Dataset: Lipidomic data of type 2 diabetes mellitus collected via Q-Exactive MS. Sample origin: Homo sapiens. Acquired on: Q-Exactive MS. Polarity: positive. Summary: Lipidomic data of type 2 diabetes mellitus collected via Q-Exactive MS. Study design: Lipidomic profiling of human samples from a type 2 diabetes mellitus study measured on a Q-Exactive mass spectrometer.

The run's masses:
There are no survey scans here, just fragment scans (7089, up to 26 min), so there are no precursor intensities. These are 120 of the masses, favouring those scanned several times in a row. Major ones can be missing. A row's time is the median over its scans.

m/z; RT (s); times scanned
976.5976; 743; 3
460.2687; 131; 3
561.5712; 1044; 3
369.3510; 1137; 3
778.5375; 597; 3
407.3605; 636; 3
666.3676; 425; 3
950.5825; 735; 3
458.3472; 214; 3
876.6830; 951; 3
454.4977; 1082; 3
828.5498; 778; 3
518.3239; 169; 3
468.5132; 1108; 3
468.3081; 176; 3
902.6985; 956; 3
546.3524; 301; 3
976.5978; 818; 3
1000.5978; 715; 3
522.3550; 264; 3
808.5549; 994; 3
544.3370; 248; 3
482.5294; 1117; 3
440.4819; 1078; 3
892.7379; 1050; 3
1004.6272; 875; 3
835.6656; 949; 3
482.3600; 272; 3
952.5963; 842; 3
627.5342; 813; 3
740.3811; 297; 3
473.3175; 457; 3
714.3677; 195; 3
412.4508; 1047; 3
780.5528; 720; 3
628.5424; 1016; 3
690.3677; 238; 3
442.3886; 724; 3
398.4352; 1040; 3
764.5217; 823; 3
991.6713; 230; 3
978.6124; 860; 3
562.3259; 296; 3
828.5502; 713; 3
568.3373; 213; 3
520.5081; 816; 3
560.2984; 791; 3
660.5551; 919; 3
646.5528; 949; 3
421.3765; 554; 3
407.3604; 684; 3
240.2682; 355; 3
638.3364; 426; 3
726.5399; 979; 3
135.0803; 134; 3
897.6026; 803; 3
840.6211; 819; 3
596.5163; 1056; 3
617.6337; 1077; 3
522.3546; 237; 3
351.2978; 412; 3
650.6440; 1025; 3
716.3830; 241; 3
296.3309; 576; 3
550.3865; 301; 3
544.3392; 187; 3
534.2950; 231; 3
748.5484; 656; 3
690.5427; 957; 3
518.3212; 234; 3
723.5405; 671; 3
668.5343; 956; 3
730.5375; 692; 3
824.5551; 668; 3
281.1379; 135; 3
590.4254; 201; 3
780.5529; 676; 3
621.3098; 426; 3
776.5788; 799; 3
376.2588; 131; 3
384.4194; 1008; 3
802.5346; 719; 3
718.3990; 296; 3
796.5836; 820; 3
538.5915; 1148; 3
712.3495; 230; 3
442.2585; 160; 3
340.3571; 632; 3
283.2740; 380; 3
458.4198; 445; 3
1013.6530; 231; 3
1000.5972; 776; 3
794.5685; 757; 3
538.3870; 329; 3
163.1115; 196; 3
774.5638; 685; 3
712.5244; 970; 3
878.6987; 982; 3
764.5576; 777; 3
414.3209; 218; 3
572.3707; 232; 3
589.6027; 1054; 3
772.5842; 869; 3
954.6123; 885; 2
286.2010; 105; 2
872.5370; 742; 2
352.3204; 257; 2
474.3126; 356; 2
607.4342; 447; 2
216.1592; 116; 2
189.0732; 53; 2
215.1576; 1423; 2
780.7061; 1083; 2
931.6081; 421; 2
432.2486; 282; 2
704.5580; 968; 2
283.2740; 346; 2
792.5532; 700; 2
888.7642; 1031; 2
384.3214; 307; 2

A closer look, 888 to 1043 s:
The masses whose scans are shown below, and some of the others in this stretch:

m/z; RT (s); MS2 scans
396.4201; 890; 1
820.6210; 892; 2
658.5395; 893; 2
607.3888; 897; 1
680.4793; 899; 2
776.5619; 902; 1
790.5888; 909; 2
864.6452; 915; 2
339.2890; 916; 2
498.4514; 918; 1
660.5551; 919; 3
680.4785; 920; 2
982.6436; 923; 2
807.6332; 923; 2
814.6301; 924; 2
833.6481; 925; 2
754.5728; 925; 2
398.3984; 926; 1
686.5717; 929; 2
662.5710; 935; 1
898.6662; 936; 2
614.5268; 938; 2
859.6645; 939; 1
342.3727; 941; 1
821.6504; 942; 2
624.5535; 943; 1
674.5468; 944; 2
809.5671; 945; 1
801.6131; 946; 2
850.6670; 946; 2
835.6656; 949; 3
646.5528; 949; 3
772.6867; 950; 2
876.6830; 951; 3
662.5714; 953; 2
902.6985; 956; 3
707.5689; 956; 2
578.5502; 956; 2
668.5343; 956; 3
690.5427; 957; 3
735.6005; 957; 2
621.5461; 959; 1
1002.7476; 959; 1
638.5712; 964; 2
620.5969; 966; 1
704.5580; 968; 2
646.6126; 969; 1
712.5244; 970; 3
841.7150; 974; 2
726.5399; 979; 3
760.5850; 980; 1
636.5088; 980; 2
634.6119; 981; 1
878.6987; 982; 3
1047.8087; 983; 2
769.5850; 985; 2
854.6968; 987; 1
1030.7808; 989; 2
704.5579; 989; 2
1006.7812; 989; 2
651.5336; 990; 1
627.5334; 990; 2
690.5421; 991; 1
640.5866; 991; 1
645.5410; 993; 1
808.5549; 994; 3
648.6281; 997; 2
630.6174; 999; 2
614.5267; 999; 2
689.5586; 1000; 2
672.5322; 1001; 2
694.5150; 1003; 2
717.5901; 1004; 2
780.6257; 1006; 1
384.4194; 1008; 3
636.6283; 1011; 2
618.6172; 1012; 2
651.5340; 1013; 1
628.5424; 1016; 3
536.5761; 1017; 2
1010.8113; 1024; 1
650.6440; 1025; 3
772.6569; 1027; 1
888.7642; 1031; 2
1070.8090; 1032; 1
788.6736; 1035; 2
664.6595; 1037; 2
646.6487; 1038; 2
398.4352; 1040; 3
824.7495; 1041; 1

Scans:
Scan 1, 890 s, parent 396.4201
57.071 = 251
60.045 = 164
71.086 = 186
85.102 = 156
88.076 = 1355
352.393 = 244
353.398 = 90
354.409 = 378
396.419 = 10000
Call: Ion formula C26H54NO+; adduct and structure open. (p = 0.98).
Ranked candidates for C26H53NO [M+H]+:
- N-tetracosylacetamide, CCCCCCCCCCCCCCCCCCCCCCCCNC(C)=O (0.38)
- other (0.62)
Peaks:
- 57.071 C4H9+
- 60.045 C2H6NO+
- 71.086 C5H11+
- 85.102 C6H13+
- 88.076 C4H10NO+
- 396.419 precursor

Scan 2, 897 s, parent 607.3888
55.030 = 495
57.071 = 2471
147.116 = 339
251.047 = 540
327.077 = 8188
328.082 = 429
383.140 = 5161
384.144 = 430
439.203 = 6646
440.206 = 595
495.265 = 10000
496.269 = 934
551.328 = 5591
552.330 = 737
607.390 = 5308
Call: Ion C38H56O4P+, likely [M+H]+ of C38H55O4P; structure open. (p = 0.97). Class: Organic phosphoric acids and derivatives.
Ranked candidates for C38H55O4P [M+H]+:
- CC(C)(C)c1ccc(OP(=O)(Oc2ccc(C(C)(C)C)cc2C(C)(C)C)Oc2ccc(C(C)(C)C)cc2C(C)(C)C)cc1 (in silico) (0.15)
- (2-tert-butylphenyl) bis(2,4-ditert-butylphenyl) phosphate, CC(C)(C)c1ccc(OP(=O)(Oc2ccccc2C(C)(C)C)Oc2ccc(C(C)(C)C)cc2C(C)(C)C)c(C(C)(C)C)c1 (0.14)
- other (0.71)
Peaks:
- 57.071 C4H9+
- 251.047 C12H12O4P+
- 439.203 C26H32O4P+ (loss of C12H24)
- 495.265 C30H40O4P+ (loss of C8H16)
- 551.328 C34H48O4P+ (loss of C4H8)
- 607.390 precursor

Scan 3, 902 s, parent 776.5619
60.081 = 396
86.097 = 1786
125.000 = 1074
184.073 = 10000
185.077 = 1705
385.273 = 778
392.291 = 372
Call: Best ion formula, uncertain: C45H79NO7P+.
Peaks:
- 86.097 C5H12N+
- 125.000 C2H6O4P+
- 184.073 C5H15NO4P+
- 385.273 C18H42O6P+

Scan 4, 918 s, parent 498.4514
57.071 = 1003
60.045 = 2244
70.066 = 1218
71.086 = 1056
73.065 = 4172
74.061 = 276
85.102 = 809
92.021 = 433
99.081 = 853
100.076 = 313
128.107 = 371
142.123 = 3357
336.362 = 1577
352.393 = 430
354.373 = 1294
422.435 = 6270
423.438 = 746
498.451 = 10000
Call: Ion formula C30H60NO4+; adduct and structure open. (p = 0.92).
Peaks:
- 57.071 C4H9+
- 60.045 C2H6NO+
- 70.066 C4H8N+
- 71.086 C5H11+
- 73.065 C4H9O+
- 74.061 C3H8NO+
- 85.102 C6H13+
- 99.081 C6H11O+
- 100.076 C5H10NO+
- 128.107 C7H14NO+
- 142.123 C8H16NO+
- 336.362 C23H46N+ (loss of C7H14O4)
- 352.393 C24H50N+ (loss of C6H10O4)
- 354.373 C23H48NO+ (loss of C7H12O3)
- 422.435 C28H56NO+ (loss of C2H4O3)
- 498.451 precursor

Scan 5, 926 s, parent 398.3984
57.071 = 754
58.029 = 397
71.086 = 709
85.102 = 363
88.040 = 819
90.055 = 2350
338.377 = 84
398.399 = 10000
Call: Ion C25H52NO2+, likely [M+H]+ of C25H51NO2; structure open. (p = 0.94).
Peaks:
- 57.071 C4H9+
- 58.029 C2H4NO+
- 71.086 C5H11+
- 85.102 C6H13+
- 88.040 C3H6NO2+
- 90.055 C3H8NO2+
- 398.399 precursor

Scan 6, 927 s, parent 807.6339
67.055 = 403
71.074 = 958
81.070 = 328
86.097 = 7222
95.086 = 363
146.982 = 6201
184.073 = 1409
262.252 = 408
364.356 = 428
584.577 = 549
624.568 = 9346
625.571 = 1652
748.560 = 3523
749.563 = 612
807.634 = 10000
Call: [M+Na]+ of SM 40:2;O2, C45H89N2O6P. (p = 0.97).
Peaks:
- 67.055 C5H7+
- 86.097 C5H12N+
- 146.982 C2H5NaO4P+
- 364.356 C22H47NNaO+
- 624.568 C40H75NNaO2+ (loss of C5H14NO4P)
- 748.560 C42H80NNaO6P+ (loss of C3H9N)
- 807.634 precursor

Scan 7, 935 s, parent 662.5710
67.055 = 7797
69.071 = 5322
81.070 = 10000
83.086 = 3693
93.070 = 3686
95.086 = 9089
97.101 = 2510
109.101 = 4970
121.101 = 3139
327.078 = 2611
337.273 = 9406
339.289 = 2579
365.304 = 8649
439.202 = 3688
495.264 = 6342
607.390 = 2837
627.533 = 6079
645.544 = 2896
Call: Ion formula C41H76NO5+; adduct and structure open. (p = 1.00). Class: Glycerolipids.
Peaks:
- 67.055 C5H7+
- 69.071 C5H9+
- 81.070 C6H9+
- 83.086 C6H11+
- 93.070 C7H9+
- 95.086 C7H11+
- 97.101 C7H13+
- 109.101 C8H13+
- 121.101 C9H13+

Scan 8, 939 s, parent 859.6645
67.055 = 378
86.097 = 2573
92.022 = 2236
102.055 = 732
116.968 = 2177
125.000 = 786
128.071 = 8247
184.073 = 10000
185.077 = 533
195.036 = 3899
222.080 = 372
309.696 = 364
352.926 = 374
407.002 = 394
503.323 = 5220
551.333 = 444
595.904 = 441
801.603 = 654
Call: Low-mass fragments fit 128.071 C6H10NO2+, 102.055 C4H8NO2+, 86.097 C5H12N+. Formula: undetermined. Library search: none.

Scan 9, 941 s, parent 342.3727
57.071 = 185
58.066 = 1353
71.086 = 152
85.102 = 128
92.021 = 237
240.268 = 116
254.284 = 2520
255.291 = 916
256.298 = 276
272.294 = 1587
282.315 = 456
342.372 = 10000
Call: Ion formula C22H48NO+; adduct and structure open. (p = 0.98). Class: Organonitrogen compounds.
Peaks:
- 57.071 C4H9+
- 58.066 C3H8N+
- 71.086 C5H11+
- 85.102 C6H13+
- 254.284 C17H36N+ (loss of C5H12O)
- 282.315 C19H40N+ (loss of C3H8O)
- 342.372 precursor

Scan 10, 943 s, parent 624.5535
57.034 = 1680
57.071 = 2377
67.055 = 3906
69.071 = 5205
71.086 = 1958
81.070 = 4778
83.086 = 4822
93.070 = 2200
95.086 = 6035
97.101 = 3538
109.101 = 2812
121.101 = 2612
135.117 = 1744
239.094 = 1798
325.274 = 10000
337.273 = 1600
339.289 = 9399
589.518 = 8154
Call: diacylglycerol; DG 17:1_18:1; C38H70O5; [M+NH4]+.
Peaks:
- 57.034 C3H5O+
- 57.071 C4H9+
- 67.055 C5H7+
- 69.071 C5H9+
- 71.086 C5H11+
- 81.070 C6H9+
- 83.086 C6H11+
- 93.070 C7H9+
- 95.086 C7H11+
- 97.101 C7H13+
- 109.101 C8H13+
- 121.101 C9H13+
- 135.117 C10H15+
- 325.274 C20H37O3+
- 337.273 C21H37O3+
- 589.518 C38H69O4+ (loss of H2O + NH3)

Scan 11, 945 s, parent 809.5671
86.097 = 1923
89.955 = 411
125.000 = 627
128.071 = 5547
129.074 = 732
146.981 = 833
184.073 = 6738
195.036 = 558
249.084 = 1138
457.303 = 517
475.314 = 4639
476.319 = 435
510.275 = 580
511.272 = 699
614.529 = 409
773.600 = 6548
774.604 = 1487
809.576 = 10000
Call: Low-mass fragments fit 128.071 C6H10NO2+, 86.097 C5H12N+. Formula: undetermined. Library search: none.

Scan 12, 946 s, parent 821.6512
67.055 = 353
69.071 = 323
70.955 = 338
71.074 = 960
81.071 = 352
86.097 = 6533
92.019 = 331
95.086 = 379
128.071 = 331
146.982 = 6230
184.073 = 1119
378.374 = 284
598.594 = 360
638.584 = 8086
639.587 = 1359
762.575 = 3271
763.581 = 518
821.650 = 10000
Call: Ion C46H91N2NaO6P+, likely [M+Na]+ of C46H91N2O6P; structure open. (p = 0.99). Class: Sphingolipids.
Peaks:
- 67.055 C5H7+
- 81.071 C6H9+
- 86.097 C5H12N+
- 95.086 C7H11+
- 128.071 C6H10NO2+
- 146.982 C2H5NaO4P+
- 598.594 C41H76NO+
- 638.584 C41H77NNaO2+ (loss of C5H14NO4P)
- 821.650 precursor

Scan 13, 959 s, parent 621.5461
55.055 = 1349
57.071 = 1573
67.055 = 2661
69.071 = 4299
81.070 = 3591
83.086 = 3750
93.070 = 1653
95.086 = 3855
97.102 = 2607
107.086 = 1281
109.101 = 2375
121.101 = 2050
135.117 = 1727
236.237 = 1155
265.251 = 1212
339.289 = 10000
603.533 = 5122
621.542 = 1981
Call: Best ion formula, uncertain: C39H73O5+.
Peaks:
- 55.055 C4H7+
- 57.071 C4H9+
- 67.055 C5H7+
- 69.071 C5H9+
- 81.070 C6H9+
- 83.086 C6H11+
- 93.070 C7H9+
- 95.086 C7H11+
- 97.102 C7H13+
- 107.086 C8H11+
- 109.101 C8H13+
- 121.101 C9H13+
- 135.117 C10H15+
- 339.289 C21H39O3+
- 621.542 precursor

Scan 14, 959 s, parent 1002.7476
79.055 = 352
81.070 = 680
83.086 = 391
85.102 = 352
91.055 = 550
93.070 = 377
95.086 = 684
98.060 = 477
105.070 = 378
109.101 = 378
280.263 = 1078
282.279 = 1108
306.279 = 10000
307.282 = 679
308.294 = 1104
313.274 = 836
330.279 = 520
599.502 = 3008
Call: Low-mass fragments fit 95.086 C7H11+, 91.055 C7H7+, 81.070 C6H9+. Formula: undetermined. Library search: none.

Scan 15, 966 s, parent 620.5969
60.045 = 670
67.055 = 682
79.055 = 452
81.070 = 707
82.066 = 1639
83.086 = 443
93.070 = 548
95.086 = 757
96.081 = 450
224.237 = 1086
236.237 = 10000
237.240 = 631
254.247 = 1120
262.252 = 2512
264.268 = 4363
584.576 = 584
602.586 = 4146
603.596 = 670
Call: [M+H]+ of Cer 40:2;O2, C40H77NO3 (rule-based lipid annotation). Sum composition; the individual chains are not resolved.
Peaks:
- 60.045 C2H6NO+
- 67.055 C5H7+
- 79.055 C6H7+
- 81.070 C6H9+
- 82.066 C5H8N+
- 83.086 C6H11+
- 93.070 C7H9+
- 95.086 C7H11+
- 96.081 C6H10N+
- 224.237 C15H30N+
- 584.576 C40H74NO+ (loss of 2 H2O)

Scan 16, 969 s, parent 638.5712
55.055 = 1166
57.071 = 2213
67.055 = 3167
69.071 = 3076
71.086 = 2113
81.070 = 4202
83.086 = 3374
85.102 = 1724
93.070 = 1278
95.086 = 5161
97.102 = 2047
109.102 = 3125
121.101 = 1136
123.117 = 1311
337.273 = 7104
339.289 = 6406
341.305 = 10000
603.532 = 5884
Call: Level 3: DG 36:2 | C39H72O5 | [M+NH4]+.
Peaks:
- 55.055 C4H7+
- 57.071 C4H9+
- 67.055 C5H7+
- 69.071 C5H9+
- 71.086 C5H11+
- 81.070 C6H9+
- 83.086 C6H11+
- 85.102 C6H13+
- 93.070 C7H9+
- 95.086 C7H11+
- 97.102 C7H13+
- 109.102 C8H13+
- 121.101 C9H13+
- 123.117 C9H15+
- 341.305 C21H41O3+

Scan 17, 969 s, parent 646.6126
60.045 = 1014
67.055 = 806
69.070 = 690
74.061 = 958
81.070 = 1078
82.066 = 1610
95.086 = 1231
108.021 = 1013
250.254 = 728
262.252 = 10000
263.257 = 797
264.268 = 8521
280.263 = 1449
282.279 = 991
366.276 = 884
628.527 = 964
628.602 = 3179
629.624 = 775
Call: Fragments are those of a ceramide. Mass fits Cer 42:3;O2, C42H79NO3, as [M+H]+.
Peaks:
- 60.045 C2H6NO+
- 67.055 C5H7+
- 69.070 C5H9+
- 74.061 C3H8NO+
- 81.070 C6H9+
- 82.066 C5H8N+
- 95.086 C7H11+
- 108.021 C6H4O2+•
- 250.254 C17H32N+
- 628.602 C42H78NO2+ (loss of H2O)

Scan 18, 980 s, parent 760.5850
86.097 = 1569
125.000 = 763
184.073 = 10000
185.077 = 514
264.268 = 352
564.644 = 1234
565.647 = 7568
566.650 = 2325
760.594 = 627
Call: Lipid: PC 34:1 (C42H82NO8P, [M+H]+).
Peaks:
- 86.097 C5H12N+
- 125.000 C2H6O4P+
- 184.073 C5H15NO4P+
- 564.644 C39H82N+ (loss of C3HO8P)
- 760.594 precursor

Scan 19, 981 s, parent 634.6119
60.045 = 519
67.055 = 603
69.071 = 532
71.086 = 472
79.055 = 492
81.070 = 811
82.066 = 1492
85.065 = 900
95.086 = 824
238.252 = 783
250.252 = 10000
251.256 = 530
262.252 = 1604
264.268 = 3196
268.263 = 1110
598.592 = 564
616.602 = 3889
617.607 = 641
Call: [M+H]+ of Cer 41:2;O2, C41H79NO3 (rule-based lipid annotation).
Peaks:
- 60.045 C2H6NO+
- 67.055 C5H7+
- 69.071 C5H9+
- 71.086 C5H11+
- 79.055 C6H7+
- 81.070 C6H9+
- 82.066 C5H8N+
- 85.065 C5H9O+
- 95.086 C7H11+
- 598.592 C41H76NO+ (loss of 2 H2O)
- 616.602 C41H78NO2+ (loss of H2O)

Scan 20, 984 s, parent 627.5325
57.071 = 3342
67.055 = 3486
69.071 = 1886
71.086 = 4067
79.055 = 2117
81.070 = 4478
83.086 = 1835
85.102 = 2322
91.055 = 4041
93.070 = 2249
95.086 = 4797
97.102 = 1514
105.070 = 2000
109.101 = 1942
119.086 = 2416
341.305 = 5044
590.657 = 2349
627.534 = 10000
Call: Best ion formula, uncertain: C41H71O4+. (p = 0.51).
Peaks:
- 57.071 C4H9+
- 67.055 C5H7+
- 69.071 C5H9+
- 71.086 C5H11+
- 79.055 C6H7+
- 81.070 C6H9+
- 83.086 C6H11+
- 85.102 C6H13+
- 91.055 C7H7+
- 93.070 C7H9+
- 95.086 C7H11+
- 97.102 C7H13+
- 105.070 C8H9+
- 109.101 C8H13+
- 119.086 C9H11+
- 341.305 C21H41O3+
- 627.534 precursor

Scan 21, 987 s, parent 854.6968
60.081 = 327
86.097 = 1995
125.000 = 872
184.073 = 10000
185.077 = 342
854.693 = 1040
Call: Level 3: PC O-42:3 | C50H96NO7P | [M+H]+.
Peaks:
- 86.097 C5H12N+
- 125.000 C2H6O4P+
- 184.073 C5H15NO4P+
- 854.693 precursor

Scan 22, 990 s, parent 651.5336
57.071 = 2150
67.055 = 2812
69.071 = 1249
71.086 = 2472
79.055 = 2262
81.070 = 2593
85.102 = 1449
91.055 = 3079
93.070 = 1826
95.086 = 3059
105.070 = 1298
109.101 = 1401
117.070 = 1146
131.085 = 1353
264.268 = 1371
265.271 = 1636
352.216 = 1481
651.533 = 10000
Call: Best ion formula, uncertain: C43H71O4+.
Peaks:
- 57.071 C4H9+
- 67.055 C5H7+
- 69.071 C5H9+
- 71.086 C5H11+
- 79.055 C6H7+
- 81.070 C6H9+
- 85.102 C6H13+
- 91.055 C7H7+
- 93.070 C7H9+
- 95.086 C7H11+
- 105.070 C8H9+
- 109.101 C8H13+
- 117.070 C9H9+
- 131.085 C10H11+
- 651.533 precursor

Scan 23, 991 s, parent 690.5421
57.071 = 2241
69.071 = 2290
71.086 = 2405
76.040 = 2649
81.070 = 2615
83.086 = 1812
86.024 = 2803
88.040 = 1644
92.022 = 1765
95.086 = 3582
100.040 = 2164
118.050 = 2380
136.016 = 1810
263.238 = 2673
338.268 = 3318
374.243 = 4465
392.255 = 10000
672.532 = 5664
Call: Neutral losses: H2O to 672.532. Low-mass fragments fit 118.050 C4H8NO3+, 100.040 C4H6NO2+, 95.086 C7H11+, 88.040 C3H6NO2+, 86.024 C3H4NO2+, 83.086 C6H11+, 81.070 C6H9+, 76.040 C2H6NO2+, 71.086 C5H11+. Formula: undetermined. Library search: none.

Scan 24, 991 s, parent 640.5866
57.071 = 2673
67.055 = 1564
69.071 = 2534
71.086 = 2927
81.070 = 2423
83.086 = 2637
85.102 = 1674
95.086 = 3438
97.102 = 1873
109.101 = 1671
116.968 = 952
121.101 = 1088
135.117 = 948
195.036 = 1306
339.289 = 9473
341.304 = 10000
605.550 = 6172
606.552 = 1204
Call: Fragments are those of a diacylglycerol. Mass fits DG 18:0_18:1, C39H74O5, as [M+NH4]+.
Peaks:
- 57.071 C4H9+
- 67.055 C5H7+
- 69.071 C5H9+
- 71.086 C5H11+
- 81.070 C6H9+
- 83.086 C6H11+
- 85.102 C6H13+
- 95.086 C7H11+
- 97.102 C7H13+
- 109.101 C8H13+
- 121.101 C9H13+
- 135.117 C10H15+
- 605.550 C39H73O4+ (loss of H2O + NH3)

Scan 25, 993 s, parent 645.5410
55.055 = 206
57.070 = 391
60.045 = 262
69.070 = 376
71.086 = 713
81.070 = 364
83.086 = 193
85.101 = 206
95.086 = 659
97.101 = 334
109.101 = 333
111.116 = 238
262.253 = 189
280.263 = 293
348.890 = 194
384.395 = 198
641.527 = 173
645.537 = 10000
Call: Appears at about the same time as scan 24, and together they fit one molecule, C39H74O5, as [M+NH4]+ there and [M+Na]+ here. Without that clue: Low-mass fragments fit 109.101 C8H13+, 97.101 C7H13+, 95.086 C7H11+, 85.101 C6H13+, 83.086 C6H11+, 81.070 C6H9+, 71.086 C5H11+, 69.070 C5H9+, 57.070 C4H9+, 55.055 C4H7+. Formula: undetermined. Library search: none.

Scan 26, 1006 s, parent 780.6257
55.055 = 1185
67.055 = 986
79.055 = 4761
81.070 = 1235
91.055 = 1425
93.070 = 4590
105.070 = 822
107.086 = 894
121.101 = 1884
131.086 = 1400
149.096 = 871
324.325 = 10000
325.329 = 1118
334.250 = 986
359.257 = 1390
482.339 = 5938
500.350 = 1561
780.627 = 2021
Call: Low-mass fragments fit 131.086 C10H11+, 121.101 C9H13+, 107.086 C8H11+, 105.070 C8H9+, 93.070 C7H9+, 91.055 C7H7+, 81.070 C6H9+, 79.055 C6H7+, 67.055 C5H7+. Formula: undetermined. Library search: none.

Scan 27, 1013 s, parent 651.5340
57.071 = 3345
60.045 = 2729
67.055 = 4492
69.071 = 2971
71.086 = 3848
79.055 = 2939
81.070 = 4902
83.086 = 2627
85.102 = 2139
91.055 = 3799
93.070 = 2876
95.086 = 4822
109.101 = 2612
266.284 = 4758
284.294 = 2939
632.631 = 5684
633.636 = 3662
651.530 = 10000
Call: Low-mass fragments fit 109.101 C8H13+, 95.086 C7H11+, 93.070 C7H9+, 91.055 C7H7+, 85.102 C6H13+, 83.086 C6H11+, 81.070 C6H9+, 79.055 C6H7+, 71.086 C5H11+, 69.071 C5H9+, 67.055 C5H7+. Possible markers: 91.055 (benzyl or tropylium). Formula: undetermined. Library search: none.

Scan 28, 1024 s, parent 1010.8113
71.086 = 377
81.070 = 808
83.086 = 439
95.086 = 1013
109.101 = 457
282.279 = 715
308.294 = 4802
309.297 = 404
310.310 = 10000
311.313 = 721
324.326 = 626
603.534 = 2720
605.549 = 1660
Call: Best ion formula, uncertain: C59H113NO9P+.

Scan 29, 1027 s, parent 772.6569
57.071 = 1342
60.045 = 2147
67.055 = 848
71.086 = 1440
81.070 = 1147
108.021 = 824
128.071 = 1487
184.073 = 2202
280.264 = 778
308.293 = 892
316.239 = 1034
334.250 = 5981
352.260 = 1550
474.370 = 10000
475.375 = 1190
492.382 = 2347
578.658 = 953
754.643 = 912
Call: Low-mass fragments fit 128.071 C6H10NO2+, 81.070 C6H9+, 71.086 C5H11+, 67.055 C5H7+. Formula: undetermined. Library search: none.

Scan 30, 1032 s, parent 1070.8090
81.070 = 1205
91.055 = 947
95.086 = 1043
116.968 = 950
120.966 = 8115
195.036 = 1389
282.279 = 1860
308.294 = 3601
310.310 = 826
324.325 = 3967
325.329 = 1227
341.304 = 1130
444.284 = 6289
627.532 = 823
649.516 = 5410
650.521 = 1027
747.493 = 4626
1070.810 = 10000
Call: Low-mass fragments fit 95.086 C7H11+, 91.055 C7H7+, 81.070 C6H9+. Formula: undetermined. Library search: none.

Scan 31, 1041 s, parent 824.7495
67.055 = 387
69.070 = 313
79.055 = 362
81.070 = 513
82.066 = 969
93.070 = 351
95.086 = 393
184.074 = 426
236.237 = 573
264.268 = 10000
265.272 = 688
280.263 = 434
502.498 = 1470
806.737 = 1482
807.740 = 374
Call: Low-mass fragments fit 82.066 C5H8N+, 81.070 C6H9+. Formula: undetermined. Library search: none.

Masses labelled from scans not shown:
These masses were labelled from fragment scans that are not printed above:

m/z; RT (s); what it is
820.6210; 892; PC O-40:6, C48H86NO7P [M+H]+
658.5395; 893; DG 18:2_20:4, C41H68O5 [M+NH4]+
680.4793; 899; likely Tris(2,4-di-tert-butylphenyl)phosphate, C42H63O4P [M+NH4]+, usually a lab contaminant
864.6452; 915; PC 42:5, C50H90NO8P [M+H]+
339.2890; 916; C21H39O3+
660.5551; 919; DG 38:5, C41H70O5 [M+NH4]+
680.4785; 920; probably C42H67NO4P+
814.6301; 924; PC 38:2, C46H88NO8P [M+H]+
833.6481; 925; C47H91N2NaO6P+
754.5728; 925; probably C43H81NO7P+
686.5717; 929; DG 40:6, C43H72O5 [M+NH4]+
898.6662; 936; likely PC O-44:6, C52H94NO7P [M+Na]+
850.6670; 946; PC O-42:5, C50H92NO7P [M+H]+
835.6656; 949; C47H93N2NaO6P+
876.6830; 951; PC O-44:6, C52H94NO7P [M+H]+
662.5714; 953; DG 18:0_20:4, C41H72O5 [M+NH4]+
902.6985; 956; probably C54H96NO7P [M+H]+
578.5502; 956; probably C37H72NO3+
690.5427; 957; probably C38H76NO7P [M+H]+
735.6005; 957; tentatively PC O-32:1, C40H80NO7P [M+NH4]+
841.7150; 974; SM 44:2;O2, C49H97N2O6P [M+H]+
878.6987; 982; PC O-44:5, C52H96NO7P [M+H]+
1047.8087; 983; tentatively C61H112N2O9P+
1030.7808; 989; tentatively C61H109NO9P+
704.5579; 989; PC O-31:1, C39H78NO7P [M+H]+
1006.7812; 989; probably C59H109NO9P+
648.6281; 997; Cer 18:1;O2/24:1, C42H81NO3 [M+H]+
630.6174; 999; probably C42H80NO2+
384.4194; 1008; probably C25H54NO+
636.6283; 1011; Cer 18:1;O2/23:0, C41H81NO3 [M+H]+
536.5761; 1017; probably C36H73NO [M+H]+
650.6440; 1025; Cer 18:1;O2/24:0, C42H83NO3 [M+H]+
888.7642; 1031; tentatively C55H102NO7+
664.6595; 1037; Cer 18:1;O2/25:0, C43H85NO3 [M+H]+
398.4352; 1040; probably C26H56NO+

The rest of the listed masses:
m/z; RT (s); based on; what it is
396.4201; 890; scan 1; C26H54NO+
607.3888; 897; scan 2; probably C38H55O4P [M+H]+
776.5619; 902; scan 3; tentatively C45H79NO7P+
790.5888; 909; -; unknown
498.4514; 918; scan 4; C30H60NO4+
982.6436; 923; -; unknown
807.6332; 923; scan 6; SM 40:2;O2, C45H89N2O6P [M+Na]+
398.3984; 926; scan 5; probably C25H51NO2 [M+H]+
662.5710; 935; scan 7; C41H76NO5+
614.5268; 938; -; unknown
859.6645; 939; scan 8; unknown
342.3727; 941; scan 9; C22H48NO+
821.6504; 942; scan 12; probably C46H91N2O6P [M+Na]+
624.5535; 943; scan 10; DG 17:1_18:1, C38H70O5 [M+NH4]+
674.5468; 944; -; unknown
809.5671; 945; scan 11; unknown
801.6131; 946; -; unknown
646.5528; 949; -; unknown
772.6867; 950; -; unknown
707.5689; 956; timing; probably [M+NH4]+ of the molecule that gives 690.5427 (C38H76NO7P)
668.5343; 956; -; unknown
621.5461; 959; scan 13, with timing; probably [M+H]+ of the molecule that gives 638.5712 (DG 36:2)
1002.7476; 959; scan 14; unknown
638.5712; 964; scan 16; DG 36:2, C39H72O5 [M+NH4]+
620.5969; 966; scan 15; Cer 40:2;O2, C40H77NO3 [M+H]+
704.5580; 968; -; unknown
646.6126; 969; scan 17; Cer 42:3;O2, C42H79NO3 [M+H]+
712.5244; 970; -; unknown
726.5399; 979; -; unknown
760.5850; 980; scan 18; PC 34:1, C42H82NO8P [M+H]+
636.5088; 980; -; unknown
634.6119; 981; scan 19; Cer 41:2;O2, C41H79NO3 [M+H]+
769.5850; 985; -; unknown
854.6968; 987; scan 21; PC O-42:3, C50H96NO7P [M+H]+
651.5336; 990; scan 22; tentatively C43H71O4+
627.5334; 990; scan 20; tentatively C41H71O4+
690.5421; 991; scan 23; unknown
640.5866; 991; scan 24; DG 18:0_18:1, C39H74O5 [M+NH4]+
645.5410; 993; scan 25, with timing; probably [M+Na]+ of the molecule that gives 640.5866 (DG 18:0_18:1)
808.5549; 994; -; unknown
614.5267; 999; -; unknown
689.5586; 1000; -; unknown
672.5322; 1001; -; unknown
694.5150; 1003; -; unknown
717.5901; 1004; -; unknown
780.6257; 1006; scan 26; unknown
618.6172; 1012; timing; probably [M+H-H2O]+ of the molecule that gives 636.6283 (Cer 18:1;O2/23:0)
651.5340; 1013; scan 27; unknown
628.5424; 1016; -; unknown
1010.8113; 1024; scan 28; tentatively C59H113NO9P+
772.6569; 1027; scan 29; unknown
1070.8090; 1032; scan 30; unknown
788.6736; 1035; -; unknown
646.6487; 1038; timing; probably [M+H-H2O]+ of the molecule that gives 664.6595 (Cer 18:1;O2/25:0)
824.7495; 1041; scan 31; unknown

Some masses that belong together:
- At 957 s, 2 masses probably come from one molecule, C38H76NO7P: 690.5427 [M+H]+ and 707.5689 [M+NH4]+.
- At 964 s, 2 masses probably come from one molecule, DG 36:2 (C39H72O5): 638.5712 [M+NH4]+ and 621.5461 [M+H]+.
- At 991 s, 2 masses probably come from one molecule, DG 18:0_18:1 (C39H74O5): 640.5866 [M+NH4]+ and 645.5410 [M+Na]+.
- At 1011 s, 2 masses probably come from one molecule, Cer 18:1;O2/23:0 (C41H81NO3): 636.6283 [M+H]+ and 618.6172 [M+H-H2O]+.
- At 1037 s, 2 masses probably come from one molecule, Cer 18:1;O2/25:0 (C43H85NO3): 664.6595 [M+H]+ and 646.6487 [M+H-H2O]+.